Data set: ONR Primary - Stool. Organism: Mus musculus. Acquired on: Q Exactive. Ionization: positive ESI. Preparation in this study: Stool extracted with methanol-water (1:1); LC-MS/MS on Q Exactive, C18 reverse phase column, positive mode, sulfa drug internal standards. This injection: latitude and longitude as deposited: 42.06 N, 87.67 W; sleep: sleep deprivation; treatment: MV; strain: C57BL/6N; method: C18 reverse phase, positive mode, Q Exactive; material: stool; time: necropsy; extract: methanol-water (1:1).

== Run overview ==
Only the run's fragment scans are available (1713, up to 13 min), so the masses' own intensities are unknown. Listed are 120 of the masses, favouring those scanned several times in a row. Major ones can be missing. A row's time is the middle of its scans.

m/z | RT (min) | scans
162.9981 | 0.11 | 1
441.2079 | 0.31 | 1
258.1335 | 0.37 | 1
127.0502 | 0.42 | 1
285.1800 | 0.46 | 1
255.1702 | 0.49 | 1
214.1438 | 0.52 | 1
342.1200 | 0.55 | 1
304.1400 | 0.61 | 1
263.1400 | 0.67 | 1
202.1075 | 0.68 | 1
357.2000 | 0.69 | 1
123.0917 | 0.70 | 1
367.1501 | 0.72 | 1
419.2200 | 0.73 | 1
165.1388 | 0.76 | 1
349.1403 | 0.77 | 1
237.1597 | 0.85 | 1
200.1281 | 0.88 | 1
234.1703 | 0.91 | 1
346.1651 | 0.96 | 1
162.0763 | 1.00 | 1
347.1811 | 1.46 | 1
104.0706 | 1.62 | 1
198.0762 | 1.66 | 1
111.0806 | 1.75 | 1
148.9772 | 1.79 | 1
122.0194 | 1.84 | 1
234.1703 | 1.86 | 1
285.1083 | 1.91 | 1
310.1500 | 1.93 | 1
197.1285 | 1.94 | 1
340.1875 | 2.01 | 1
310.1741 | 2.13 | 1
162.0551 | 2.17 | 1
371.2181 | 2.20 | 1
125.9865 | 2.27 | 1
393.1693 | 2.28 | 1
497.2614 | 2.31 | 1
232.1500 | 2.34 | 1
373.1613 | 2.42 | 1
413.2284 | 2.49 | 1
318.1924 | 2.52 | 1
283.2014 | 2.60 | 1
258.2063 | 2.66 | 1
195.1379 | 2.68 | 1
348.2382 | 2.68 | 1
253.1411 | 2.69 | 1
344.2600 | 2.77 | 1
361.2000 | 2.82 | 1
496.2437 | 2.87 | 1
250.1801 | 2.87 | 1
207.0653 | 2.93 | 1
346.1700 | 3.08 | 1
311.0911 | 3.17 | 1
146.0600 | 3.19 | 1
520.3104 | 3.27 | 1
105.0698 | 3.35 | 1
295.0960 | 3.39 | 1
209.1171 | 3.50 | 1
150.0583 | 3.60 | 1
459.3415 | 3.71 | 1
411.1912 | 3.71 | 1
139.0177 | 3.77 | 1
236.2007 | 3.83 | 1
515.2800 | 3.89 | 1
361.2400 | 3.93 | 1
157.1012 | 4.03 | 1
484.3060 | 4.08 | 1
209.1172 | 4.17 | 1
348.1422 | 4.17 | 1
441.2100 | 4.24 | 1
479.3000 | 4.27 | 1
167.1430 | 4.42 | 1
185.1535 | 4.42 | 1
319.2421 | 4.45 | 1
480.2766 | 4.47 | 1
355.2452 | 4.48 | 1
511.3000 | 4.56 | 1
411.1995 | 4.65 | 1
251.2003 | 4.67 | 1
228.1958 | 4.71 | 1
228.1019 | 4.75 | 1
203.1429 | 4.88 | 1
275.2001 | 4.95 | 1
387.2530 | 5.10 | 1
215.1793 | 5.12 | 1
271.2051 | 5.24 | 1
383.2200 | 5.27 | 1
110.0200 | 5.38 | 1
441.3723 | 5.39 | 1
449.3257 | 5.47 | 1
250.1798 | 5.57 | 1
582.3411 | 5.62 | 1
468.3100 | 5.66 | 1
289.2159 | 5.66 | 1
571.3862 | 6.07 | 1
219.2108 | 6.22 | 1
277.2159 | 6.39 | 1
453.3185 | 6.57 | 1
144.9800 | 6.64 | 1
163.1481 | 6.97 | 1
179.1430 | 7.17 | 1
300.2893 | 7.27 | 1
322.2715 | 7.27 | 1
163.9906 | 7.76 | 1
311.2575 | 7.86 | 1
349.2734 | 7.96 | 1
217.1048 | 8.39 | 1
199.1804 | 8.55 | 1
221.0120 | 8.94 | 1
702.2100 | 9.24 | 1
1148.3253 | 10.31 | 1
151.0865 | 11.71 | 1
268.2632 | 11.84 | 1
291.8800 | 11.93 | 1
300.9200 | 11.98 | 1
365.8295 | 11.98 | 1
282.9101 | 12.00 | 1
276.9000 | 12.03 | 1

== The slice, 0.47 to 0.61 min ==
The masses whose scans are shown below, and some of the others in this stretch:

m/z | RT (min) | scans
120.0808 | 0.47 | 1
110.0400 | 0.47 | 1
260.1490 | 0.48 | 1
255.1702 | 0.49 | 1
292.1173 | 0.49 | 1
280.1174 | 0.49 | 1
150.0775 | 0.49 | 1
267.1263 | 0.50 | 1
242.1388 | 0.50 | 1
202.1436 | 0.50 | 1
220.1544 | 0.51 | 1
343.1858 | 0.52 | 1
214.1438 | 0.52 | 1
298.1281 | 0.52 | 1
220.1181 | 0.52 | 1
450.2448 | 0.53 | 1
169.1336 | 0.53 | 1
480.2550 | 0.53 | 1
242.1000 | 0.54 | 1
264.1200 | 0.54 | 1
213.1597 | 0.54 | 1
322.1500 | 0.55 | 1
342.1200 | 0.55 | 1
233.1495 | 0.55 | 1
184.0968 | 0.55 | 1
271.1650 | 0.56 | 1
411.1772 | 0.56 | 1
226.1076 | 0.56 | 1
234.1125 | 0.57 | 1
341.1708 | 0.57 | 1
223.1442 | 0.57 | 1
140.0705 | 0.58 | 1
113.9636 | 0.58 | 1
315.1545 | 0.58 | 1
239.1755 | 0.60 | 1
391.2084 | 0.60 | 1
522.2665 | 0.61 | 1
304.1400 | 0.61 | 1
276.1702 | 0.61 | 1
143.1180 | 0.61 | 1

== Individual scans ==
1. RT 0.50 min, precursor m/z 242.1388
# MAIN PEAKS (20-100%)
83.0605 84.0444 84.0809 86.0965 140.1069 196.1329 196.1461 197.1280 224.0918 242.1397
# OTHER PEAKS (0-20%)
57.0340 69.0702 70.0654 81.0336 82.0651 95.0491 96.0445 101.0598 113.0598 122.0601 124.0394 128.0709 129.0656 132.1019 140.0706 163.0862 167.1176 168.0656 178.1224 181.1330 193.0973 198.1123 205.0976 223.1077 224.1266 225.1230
Ion C12H20NO4+, likely [M+H]+ of C12H19NO4; structure open. Confidence 0.89.
Annotated peaks: 57.0340 C3H5O+ | 69.0702 C5H9+ | 70.0654 C4H8N+ | 81.0336 C5H5O+ | 82.0651 C5H8N+ | 84.0444 C4H6NO+ | 84.0809 C5H10N+ | 86.0965 C5H12N+ | 95.0491 C6H7O+ | 96.0445 C5H6NO+ | 101.0598 C5H9O2+ | 113.0598 C6H9O2+ | 122.0601 C7H8NO+ | 124.0394 C6H6NO2+ | 128.0709 C6H10NO2+ | 132.1019 C6H14NO2+ | 140.0706 C7H10NO2+ | 140.1069 C8H14NO+ | 168.0656 C8H10NO3+ loss of C4H10O | 178.1224 C11H16NO+ loss of CH2O2 + H2O | 196.1329 C11H18NO2+ loss of CH2O2 | 198.1123 C10H16NO3+ loss of C2H4O | 242.1397 precursor

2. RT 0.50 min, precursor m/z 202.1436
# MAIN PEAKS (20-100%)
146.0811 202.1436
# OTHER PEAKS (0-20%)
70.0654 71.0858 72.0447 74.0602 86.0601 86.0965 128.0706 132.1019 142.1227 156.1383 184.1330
The ion is C10H20NO3+. Confidence 1.00.
Annotated peaks: 70.0654 C4H8N+ | 71.0858 C5H11+ | 72.0447 C3H6NO+ | 74.0602 C3H8NO+ | 86.0601 C4H8NO+ | 86.0965 C5H12N+ | 128.0706 C6H10NO2+ loss of C4H10O | 132.1019 C6H14NO2+ loss of C4H6O | 142.1227 C8H16NO+ loss of C2H4O2 | 146.0811 C6H12NO3+ loss of C4H8 | 156.1383 C9H18NO+ loss of CH2O2 | 184.1330 C10H18NO2+ loss of H2O | 202.1436 precursor

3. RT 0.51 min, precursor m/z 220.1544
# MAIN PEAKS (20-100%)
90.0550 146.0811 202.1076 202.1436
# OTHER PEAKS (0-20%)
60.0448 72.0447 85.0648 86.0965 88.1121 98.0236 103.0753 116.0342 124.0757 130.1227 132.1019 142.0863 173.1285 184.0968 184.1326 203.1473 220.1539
Ion C10H22NO4+, likely [M+H]+ of C10H21NO4; structure open. Confidence 0.97.
Annotated peaks: 60.0448 C2H6NO+ | 72.0447 C3H6NO+ | 85.0648 C5H9O+ | 86.0965 C5H12N+ | 88.1121 C5H14N+ | 90.0550 C3H8NO2+ | 98.0236 C4H4NO2+ | 103.0753 C5H11O2+ | 116.0342 C4H6NO3+ | 124.0757 C7H10NO+ | 130.1227 C7H16NO+ loss of C3H6O3 | 132.1019 C6H14NO2+ loss of C4H8O2 | 142.0863 C7H12NO2+ | 146.0811 C6H12NO3+ loss of C4H10O | 184.1326 C10H18NO2+ loss of 2 H2O | 202.1436 C10H20NO3+ loss of H2O | 220.1539 precursor

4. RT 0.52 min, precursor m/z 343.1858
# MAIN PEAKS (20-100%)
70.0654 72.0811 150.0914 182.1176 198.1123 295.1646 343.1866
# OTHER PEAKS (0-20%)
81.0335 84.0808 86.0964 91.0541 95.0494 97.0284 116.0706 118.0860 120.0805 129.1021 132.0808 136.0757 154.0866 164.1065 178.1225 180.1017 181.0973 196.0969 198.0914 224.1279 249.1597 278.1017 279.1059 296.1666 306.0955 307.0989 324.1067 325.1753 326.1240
Best ion formula, uncertain: C16H27N2O6+. Confidence 0.70.
Annotated peaks: 70.0654 C4H8N+ | 72.0811 C4H10N+ | 81.0335 C5H5O+ | 84.0808 C5H10N+ | 86.0964 C5H12N+ | 91.0541 C7H7+ | 95.0494 C6H7O+ | 97.0284 C5H5O2+ | 116.0706 C5H10NO2+ | 118.0860 C5H12NO2+ | 120.0805 C8H10N+ | 129.1021 C6H13N2O+ | 132.0808 C9H10N+ | 136.0757 C8H10NO+ | 150.0914 C9H12NO+ | 154.0866 C8H12NO2+ | 164.1065 C10H14NO+ | 178.1225 C11H16NO+ | 180.1017 C10H14NO2+ | 181.0973 C9H13N2O2+ | 182.1176 C10H16NO2+ | 196.0969 C10H14NO3+ | 198.0914 C13H12NO+ | 198.1123 C10H16NO3+ | 224.1279 C12H18NO3+ | 249.1597 C14H21N2O2+ loss of C2H6O4 | 295.1646 C15H23N2O4+ loss of CH4O2 | 325.1753 C16H25N2O5+ loss of H2O | 343.1866 precursor

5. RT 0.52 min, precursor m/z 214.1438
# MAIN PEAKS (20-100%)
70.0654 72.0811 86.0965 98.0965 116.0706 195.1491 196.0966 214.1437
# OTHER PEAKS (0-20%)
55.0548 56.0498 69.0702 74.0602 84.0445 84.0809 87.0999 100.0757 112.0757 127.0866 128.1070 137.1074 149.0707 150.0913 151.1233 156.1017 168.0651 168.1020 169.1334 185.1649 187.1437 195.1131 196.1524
Ion C11H20NO3+, likely [M+H]+ of C11H19NO3; structure open. Confidence 0.71.
Annotated peaks: 55.0548 C4H7+ | 56.0498 C3H6N+ | 69.0702 C5H9+ | 70.0654 C4H8N+ | 72.0811 C4H10N+ | 74.0602 C3H8NO+ | 84.0445 C4H6NO+ | 84.0809 C5H10N+ | 86.0965 C5H12N+ | 98.0965 C6H12N+ | 100.0757 C5H10NO+ | 112.0757 C6H10NO+ | 116.0706 C5H10NO2+ loss of C6H10O | 128.1070 C7H14NO+ loss of C4H6O2 | 150.0913 C9H12NO+ | 156.1017 C8H14NO2+ loss of C3H6O | 168.1020 C9H14NO2+ loss of C2H6O | 214.1437 precursor

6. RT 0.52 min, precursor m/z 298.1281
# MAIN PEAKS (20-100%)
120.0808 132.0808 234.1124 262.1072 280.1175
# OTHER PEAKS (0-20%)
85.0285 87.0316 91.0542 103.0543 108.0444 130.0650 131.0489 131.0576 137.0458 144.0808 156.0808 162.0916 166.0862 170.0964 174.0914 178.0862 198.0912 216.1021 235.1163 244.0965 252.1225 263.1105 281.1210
Level 3: related to the [M+H]+ ion of a known compound, O=CC(NC(Cc1ccccc1)C(=O)O)C(O)C(O)C(O)CO, with -CH2O (-30.0106 Da). Ion C14H20NO6+, neutral C14H19NO6. The formula is firmer than the structure.
Annotated peaks: 85.0285 C4H5O2+ | 91.0542 C7H7+ | 103.0543 C8H7+ | 120.0808 C8H10N+ | 130.0650 C9H8N+ | 131.0489 C9H7O+ | 132.0808 C9H10N+ | 144.0808 C10H10N+ | 156.0808 C11H10N+ | 162.0916 C10H12NO+ | 166.0862 C9H12NO2+ | 170.0964 C12H12N+ | 174.0914 C11H12NO+ | 178.0862 C10H12NO2+ | 198.0912 C13H12NO+ | 216.1021 C13H14NO2+ | 234.1124 C13H16NO3+ loss of CH2O2 + H2O | 244.0965 C14H14NO3+ loss of 3 H2O | 252.1225 C13H18NO4+ loss of CH2O2 | 262.1072 C14H16NO4+ loss of 2 H2O | 280.1175 C14H18NO5+ loss of H2O

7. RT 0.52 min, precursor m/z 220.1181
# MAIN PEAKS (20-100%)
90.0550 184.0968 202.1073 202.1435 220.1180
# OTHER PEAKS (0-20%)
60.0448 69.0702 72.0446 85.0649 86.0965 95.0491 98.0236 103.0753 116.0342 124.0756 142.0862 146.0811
[M+H]+, C9H17NO5, CC(C)(CO)C(O)C(=O)NCCC(=O)O, pantothenic acid [level 2].
Annotated peaks: 69.0702 C5H9+ | 72.0446 C3H6NO+ | 85.0649 C5H9O+ | 86.0965 C5H12N+ | 90.0550 C3H8NO2+ | 95.0491 C6H7O+ | 98.0236 C4H4NO2+ | 103.0753 C5H11O2+ | 116.0342 C4H6NO3+ | 124.0756 C7H10NO+ | 142.0862 C7H12NO2+ loss of C2H6O3 | 184.0968 C9H14NO3+ loss of 2 H2O | 202.1073 C9H16NO4+ loss of H2O | 220.1180 precursor

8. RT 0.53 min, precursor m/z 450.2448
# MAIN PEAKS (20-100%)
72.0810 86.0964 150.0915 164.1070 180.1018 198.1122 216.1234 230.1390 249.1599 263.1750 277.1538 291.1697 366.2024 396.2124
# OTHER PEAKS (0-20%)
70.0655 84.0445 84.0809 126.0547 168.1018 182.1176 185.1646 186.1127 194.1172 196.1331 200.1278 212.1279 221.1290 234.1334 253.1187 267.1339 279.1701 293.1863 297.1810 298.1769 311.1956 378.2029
Precursor loses 3 H2O to 396.2124. Fragments with one fitting formula: 164.1070 C10H14NO+, 150.0915 C9H12NO+, 86.0964 C5H12N+, 84.0809 C5H10N+, 84.0445 C4H6NO+, 72.0810 C4H10N+, 70.0655 C4H8N+. Often a marker: 86.0964 (leucine or isoleucine immonium), 84.0809 (lysine or pipecolate immonium); isomers are possible. No formula scored well. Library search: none.

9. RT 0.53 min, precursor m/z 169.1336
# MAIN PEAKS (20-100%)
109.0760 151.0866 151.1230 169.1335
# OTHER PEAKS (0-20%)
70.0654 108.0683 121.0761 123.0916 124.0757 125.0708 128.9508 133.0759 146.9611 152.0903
The ion is C9H17N2O+. Confidence 0.99.
Annotated peaks: 70.0654 C4H8N+ loss of C5H9NO | 109.0760 C6H9N2+ loss of C3H8O | 121.0761 C7H9N2+ | 123.0916 C7H11N2+ loss of C2H6O | 124.0757 C7H10NO+ loss of C2H7N | 125.0708 C6H9N2O+ loss of C3H8 | 151.1230 C9H15N2+ loss of H2O | 169.1335 precursor

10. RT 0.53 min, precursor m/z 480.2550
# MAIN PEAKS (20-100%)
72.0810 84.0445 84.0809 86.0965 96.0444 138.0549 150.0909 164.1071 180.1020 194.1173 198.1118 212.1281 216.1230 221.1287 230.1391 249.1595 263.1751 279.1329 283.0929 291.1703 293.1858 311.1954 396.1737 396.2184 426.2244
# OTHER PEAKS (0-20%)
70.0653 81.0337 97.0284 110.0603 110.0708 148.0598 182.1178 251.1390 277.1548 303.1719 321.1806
Precursor loses 3 H2O to 426.2244. Fragments with one fitting formula: 164.1071 C10H14NO+, 138.0549 C7H8NO2+, 110.0708 C5H8N3+, 110.0603 C6H8NO+, 97.0284 C5H5O2+, 96.0444 C5H6NO+, 86.0965 C5H12N+, 84.0809 C5H10N+, 84.0445 C4H6NO+, 81.0337 C5H5O+, 72.0810 C4H10N+, 70.0653 C4H8N+. Often a marker: 86.0965 (leucine or isoleucine immonium), 84.0809 (lysine or pipecolate immonium), 84.0445 (glutamate or glutamine fragment); isomers are possible. No formula scored well. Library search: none.

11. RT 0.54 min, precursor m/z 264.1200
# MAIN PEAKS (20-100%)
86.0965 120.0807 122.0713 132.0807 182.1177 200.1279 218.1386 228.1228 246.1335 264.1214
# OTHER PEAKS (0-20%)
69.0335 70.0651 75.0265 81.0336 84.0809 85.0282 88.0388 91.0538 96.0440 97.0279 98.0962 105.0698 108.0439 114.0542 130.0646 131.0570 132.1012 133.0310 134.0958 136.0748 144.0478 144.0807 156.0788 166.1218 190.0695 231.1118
Appears at about the same time as scan 1, and the two masses fit one molecule, C12H19NO4, as [M+H]+ there and [M+Na]+ here. The ion is then C12H19NNaO4+.
Annotated peaks: 69.0335 C4H5O+ | 70.0651 C4H8N+ | 81.0336 C5H5O+ | 84.0809 C5H10N+ | 85.0282 C4H5O2+ | 86.0965 C5H12N+ | 88.0388 C3H6NO2+ | 91.0538 C7H7+ | 96.0440 C5H6NO+ | 97.0279 C5H5O2+ | 98.0962 C6H12N+ | 105.0698 C8H9+ | 108.0439 C6H6NO+ | 114.0542 C5H8NO2+ | 120.0807 C8H10N+ | 130.0646 C9H8N+ | 132.0807 C9H10N+ | 132.1012 C6H14NO2+ | 134.0958 C9H12N+ | 136.0748 C8H10NO+ | 144.0807 C10H10N+ | 156.0788 C9H11NNa+ | 166.1218 C10H16NO+ loss of C2H3NaO3 | 182.1177 C10H16NO2+ loss of C2H3NaO2 | 200.1279 C10H18NO3+ loss of C2HNaO | 228.1228 C11H18NO4+ loss of CHNa | 264.1214 precursor

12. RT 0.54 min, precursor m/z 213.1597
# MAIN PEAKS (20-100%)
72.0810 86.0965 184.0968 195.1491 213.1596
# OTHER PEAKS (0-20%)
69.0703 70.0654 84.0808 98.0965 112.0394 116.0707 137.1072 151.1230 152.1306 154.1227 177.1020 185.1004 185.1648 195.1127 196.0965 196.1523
The ion is C11H21N2O2+. Confidence 0.95.
Annotated peaks: 69.0703 C5H9+ | 70.0654 C4H8N+ | 72.0810 C4H10N+ | 84.0808 C5H10N+ | 86.0965 C5H12N+ | 98.0965 C6H12N+ | 112.0394 C5H6NO2+ | 116.0707 C5H10NO2+ loss of C6H11N | 137.1072 C8H13N2+ loss of C3H8O2 | 151.1230 C9H15N2+ loss of C2H6O2 | 154.1227 C9H16NO+ loss of C2H5NO | 185.1648 C10H21N2O+ loss of CO | 195.1491 C11H19N2O+ loss of H2O | 213.1596 precursor

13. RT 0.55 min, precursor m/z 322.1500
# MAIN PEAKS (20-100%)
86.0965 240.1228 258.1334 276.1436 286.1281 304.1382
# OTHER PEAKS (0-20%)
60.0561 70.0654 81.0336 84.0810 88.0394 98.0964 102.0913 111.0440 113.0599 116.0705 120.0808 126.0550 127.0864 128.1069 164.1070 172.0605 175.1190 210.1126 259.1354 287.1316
Ion C13H24NO8+, likely [M+H]+ of C13H23NO8; structure open. Confidence 0.97.
Annotated peaks: 70.0654 C4H8N+ | 81.0336 C5H5O+ | 84.0810 C5H10N+ | 86.0965 C5H12N+ | 88.0394 C3H6NO2+ | 98.0964 C6H12N+ | 102.0913 C5H12NO+ | 111.0440 C6H7O2+ | 113.0599 C6H9O2+ | 116.0705 C5H10NO2+ | 120.0808 C8H10N+ | 126.0550 C6H8NO2+ | 128.1069 C7H14NO+ | 164.1070 C10H14NO+ | 172.0605 C7H10NO4+ | 210.1126 C11H16NO3+ | 240.1228 C12H18NO4+ | 258.1334 C12H20NO5+ loss of CH2O2 + H2O | 276.1436 C12H22NO6+ loss of CH2O2 | 286.1281 C13H20NO6+ loss of 2 H2O | 304.1382 C13H22NO7+ loss of H2O

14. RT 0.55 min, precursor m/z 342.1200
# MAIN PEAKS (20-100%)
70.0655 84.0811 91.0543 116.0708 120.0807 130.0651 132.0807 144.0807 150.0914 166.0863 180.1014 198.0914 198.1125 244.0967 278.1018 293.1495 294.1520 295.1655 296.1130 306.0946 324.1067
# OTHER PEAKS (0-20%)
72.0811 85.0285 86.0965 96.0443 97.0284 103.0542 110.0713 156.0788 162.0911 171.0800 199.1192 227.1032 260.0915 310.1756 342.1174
Ion C15H20NO8+, likely [M+H]+ of C15H19NO8; structure open. Confidence 0.93.
Annotated peaks: 70.0655 C4H8N+ | 72.0811 C4H10N+ | 84.0811 C5H10N+ | 85.0285 C4H5O2+ | 86.0965 C5H12N+ | 91.0543 C7H7+ | 96.0443 C5H6NO+ | 97.0284 C5H5O2+ | 103.0542 C8H7+ | 116.0708 C5H10NO2+ | 120.0807 C8H10N+ | 130.0651 C9H8N+ | 132.0807 C9H10N+ | 144.0807 C10H10N+ | 150.0914 C9H12NO+ | 162.0911 C10H12NO+ | 166.0863 C9H12NO2+ | 171.0800 C12H11O+ | 180.1014 C10H14NO2+ | 198.0914 C13H12NO+ | 198.1125 C10H16NO3+ | 244.0967 C14H14NO3+ | 260.0915 C14H14NO4+ | 278.1018 C14H16NO5+ loss of CH2O2 + H2O | 296.1130 C14H18NO6+ loss of CH2O2 | 324.1067 C15H18NO7+ loss of H2O | 342.1174 precursor
Structure candidates for C15H19NO8 [M+H]+, most likely first: O=C(O)C(Cc1ccccc1)NC(=O)C1OC(O)C(O)C(O)C1O (in silico) 0.15 | O=C(O)C(Cc1ccccc1)NCC(=O)C(O)C(O)C(O)C(=O)O 0.05 | something else 0.80

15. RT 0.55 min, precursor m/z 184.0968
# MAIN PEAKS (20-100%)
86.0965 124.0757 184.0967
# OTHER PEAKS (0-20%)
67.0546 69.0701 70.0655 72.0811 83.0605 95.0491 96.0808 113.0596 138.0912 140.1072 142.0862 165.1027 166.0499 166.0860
Comes out with scan 7, and the two masses fit one molecule, C9H17NO5, as [M+H]+ there and [M+H-2H2O]+ here. The ion is then C9H14NO3+.
Annotated peaks: 67.0546 C5H7+ | 69.0701 C5H9+ | 70.0655 C4H8N+ | 72.0811 C4H10N+ | 86.0965 C5H12N+ loss of C4H2O3 | 95.0491 C6H7O+ loss of C3H7NO2 | 96.0808 C6H10N+ loss of C3H4O3 | 113.0596 C6H9O2+ loss of C3H5NO | 124.0757 C7H10NO+ loss of C2H4O2 | 138.0912 C8H12NO+ loss of CH2O2 | 140.1072 C8H14NO+ loss of CO2 | 142.0862 C7H12NO2+ loss of C2H2O | 166.0860 C9H12NO2+ loss of H2O | 184.0967 precursor

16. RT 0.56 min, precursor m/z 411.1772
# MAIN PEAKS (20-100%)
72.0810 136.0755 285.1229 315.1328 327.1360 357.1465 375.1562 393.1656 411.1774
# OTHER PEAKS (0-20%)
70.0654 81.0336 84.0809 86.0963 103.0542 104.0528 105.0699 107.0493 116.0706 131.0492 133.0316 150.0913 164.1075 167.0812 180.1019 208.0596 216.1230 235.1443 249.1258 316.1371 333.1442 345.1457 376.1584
Best ion formula, uncertain: C19H27N2O8+. A better scan would help confirm this. Confidence 0.71.
Annotated peaks: 70.0654 C4H8N+ | 72.0810 C4H10N+ | 81.0336 C5H5O+ | 84.0809 C5H10N+ | 86.0963 C5H12N+ | 103.0542 C8H7+ | 105.0699 C8H9+ | 107.0493 C7H7O+ | 116.0706 C5H10NO2+ | 131.0492 C9H7O+ | 136.0755 C8H10NO+ | 150.0913 C9H12NO+ | 164.1075 C10H14NO+ | 167.0812 C8H11N2O2+ | 180.1019 C10H14NO2+ | 208.0596 C10H10NO4+ | 216.1230 C10H18NO4+ | 235.1443 C13H19N2O2+ | 285.1229 C16H17N2O3+ | 315.1328 C17H19N2O4+ | 333.1442 C17H21N2O5+ loss of C2H6O3 | 345.1457 C18H21N2O5+ | 375.1562 C19H23N2O6+ loss of 2 H2O | 393.1656 C19H25N2O7+ loss of H2O | 411.1774 precursor
Structure candidates for C19H26N2O8 [M+H]+, most likely first: O=C(O)C1CCCN1C(=O)C(Cc1ccc(O)cc1)NCC1(O)OCC(O)C1O (in silico) 0.11 | something else 0.89

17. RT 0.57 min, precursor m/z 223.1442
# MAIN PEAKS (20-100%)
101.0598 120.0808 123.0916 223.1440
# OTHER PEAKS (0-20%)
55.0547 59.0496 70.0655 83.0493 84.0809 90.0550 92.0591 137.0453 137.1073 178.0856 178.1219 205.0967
Best ion formula, uncertain: C12H19N2O2+. Confidence 0.70.
Annotated peaks: 55.0547 C4H7+ | 59.0496 C3H7O+ | 70.0655 C4H8N+ | 83.0493 C5H7O+ | 84.0809 C5H10N+ | 90.0550 C3H8NO2+ | 101.0598 C5H9O2+ | 120.0808 C8H10N+ | 123.0916 C7H11N2+ | 137.1073 C8H13N2+ loss of C4H6O2 | 178.0856 C10H12NO2+ loss of C2H7N | 178.1219 C11H16NO+ loss of CH3NO | 223.1440 precursor

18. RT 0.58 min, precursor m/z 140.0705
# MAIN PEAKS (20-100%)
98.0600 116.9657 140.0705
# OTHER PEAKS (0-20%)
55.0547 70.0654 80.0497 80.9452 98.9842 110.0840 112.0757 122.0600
The ion is C7H10NO2+. Confidence 0.92.
Annotated peaks: 55.0547 C4H7+ loss of C3H3NO2 | 70.0654 C4H8N+ loss of C3H2O2 | 80.0497 C5H6N+ loss of C2H4O2 | 98.0600 C5H8NO+ loss of C2H2O | 112.0757 C6H10NO+ loss of CO | 122.0600 C7H8NO+ loss of H2O | 140.0705 precursor

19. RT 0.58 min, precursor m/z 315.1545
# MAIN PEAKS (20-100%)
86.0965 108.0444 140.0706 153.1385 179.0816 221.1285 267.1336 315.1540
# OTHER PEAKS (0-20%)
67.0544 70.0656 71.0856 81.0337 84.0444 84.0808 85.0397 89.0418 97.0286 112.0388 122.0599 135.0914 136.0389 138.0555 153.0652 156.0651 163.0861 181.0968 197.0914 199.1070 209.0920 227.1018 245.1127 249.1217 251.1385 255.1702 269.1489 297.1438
Best ion formula, uncertain: C14H23N2O6+. Another ion of the same compound would help confirm this. Confidence 0.73.
Annotated peaks: 67.0544 C5H7+ | 70.0656 C4H8N+ | 71.0856 C5H11+ | 81.0337 C5H5O+ | 84.0444 C4H6NO+ | 84.0808 C5H10N+ | 85.0397 C3H5N2O+ | 86.0965 C5H12N+ | 97.0286 C5H5O2+ | 108.0444 C6H6NO+ | 112.0388 C5H6NO2+ | 122.0599 C7H8NO+ | 135.0914 C8H11N2+ | 136.0389 C7H6NO2+ | 138.0555 C7H8NO2+ | 140.0706 C7H10NO2+ | 153.0652 C7H9N2O2+ | 153.1385 C9H17N2+ | 156.0651 C7H10NO3+ | 163.0861 C9H11N2O+ | 179.0816 C9H11N2O2+ | 181.0968 C9H13N2O2+ | 197.0914 C9H13N2O3+ | 199.1070 C9H15N2O3+ | 209.0920 C10H13N2O3+ | 221.1285 C12H17N2O2+ loss of C2H6O4 | 227.1018 C10H15N2O4+ loss of C4H8O2 | 245.1127 C10H17N2O5+ loss of C4H6O | 251.1385 C13H19N2O3+ loss of CH2O2 + H2O | 267.1336 C13H19N2O4+ loss of CH4O2 | 269.1489 C13H21N2O4+ loss of CH2O2 | 297.1438 C14H21N2O5+ loss of H2O | 315.1540 precursor

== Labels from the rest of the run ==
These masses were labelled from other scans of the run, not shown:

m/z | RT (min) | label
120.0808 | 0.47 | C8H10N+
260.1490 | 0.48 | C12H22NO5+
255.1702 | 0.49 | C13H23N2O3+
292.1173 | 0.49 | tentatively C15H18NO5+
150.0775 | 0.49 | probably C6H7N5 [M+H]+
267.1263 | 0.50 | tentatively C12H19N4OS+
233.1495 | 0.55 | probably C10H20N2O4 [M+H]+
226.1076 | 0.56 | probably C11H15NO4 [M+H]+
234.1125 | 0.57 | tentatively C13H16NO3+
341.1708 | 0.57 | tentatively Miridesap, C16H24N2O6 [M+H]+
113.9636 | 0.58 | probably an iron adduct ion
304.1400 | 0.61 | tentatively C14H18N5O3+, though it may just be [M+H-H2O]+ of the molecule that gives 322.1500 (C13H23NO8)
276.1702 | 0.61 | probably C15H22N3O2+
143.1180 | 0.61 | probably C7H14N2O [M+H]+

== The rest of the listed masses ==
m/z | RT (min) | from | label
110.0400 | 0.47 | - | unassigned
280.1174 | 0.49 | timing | probably [M+H-H2O]+ of the molecule that gives 298.1281 (C14H19NO6)
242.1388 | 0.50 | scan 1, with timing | probably [M+H]+ of the molecule that gives 264.1200 (C12H19NO4)
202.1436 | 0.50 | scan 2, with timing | probably [M+H-H2O]+ of the molecule that gives 220.1544 (C10H21NO4)
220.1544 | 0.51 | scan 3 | probably C10H21NO4 [M+H]+
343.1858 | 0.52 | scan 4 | tentatively C16H27N2O6+
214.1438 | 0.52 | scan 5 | probably C11H19NO3 [M+H]+
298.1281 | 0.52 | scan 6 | probably C14H19NO6 [M+H]+
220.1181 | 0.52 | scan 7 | putatively pantothenic acid, C9H17NO5 [M+H]+
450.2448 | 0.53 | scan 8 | unassigned
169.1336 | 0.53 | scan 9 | C9H17N2O+
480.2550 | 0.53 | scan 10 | unassigned
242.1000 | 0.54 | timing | probably [M+Na]+ of the molecule that gives 220.1181 (putatively pantothenic acid)
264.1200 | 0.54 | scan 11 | probably C12H19NO4 [M+Na]+
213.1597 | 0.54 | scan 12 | C11H21N2O2+
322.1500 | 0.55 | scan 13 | probably C13H23NO8 [M+H]+
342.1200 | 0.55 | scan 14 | probably C15H19NO8 [M+H]+
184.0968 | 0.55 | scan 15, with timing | probably [M+H-2H2O]+ of the molecule that gives 220.1181 (putatively pantothenic acid)
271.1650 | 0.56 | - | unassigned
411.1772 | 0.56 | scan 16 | tentatively C19H27N2O8+
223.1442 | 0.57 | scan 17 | tentatively C12H19N2O2+
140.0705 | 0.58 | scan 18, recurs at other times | C7H10NO2+ (perhaps background, or a peak's tail)
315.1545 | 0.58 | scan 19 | tentatively C14H23N2O6+
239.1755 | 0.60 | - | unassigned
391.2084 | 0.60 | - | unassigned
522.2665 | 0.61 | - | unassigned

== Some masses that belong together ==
- At 0.51 min, 2 masses probably come from one molecule, C10H21NO4: 220.1544 [M+H]+ and 202.1436 [M+H-H2O]+.
- At 0.52 min, 2 masses probably come from one molecule, C14H19NO6: 298.1281 [M+H]+ and 280.1174 [M+H-H2O]+.
- At 0.52 min, 3 masses probably come from one molecule, putatively pantothenic acid (C9H17NO5): 220.1181 [M+H]+, 242.1000 [M+Na]+ and 184.0968 [M+H-2H2O]+.
- At 0.54 min, 2 masses probably come from one molecule, C12H19NO4: 264.1200 [M+Na]+ and 242.1388 [M+H]+.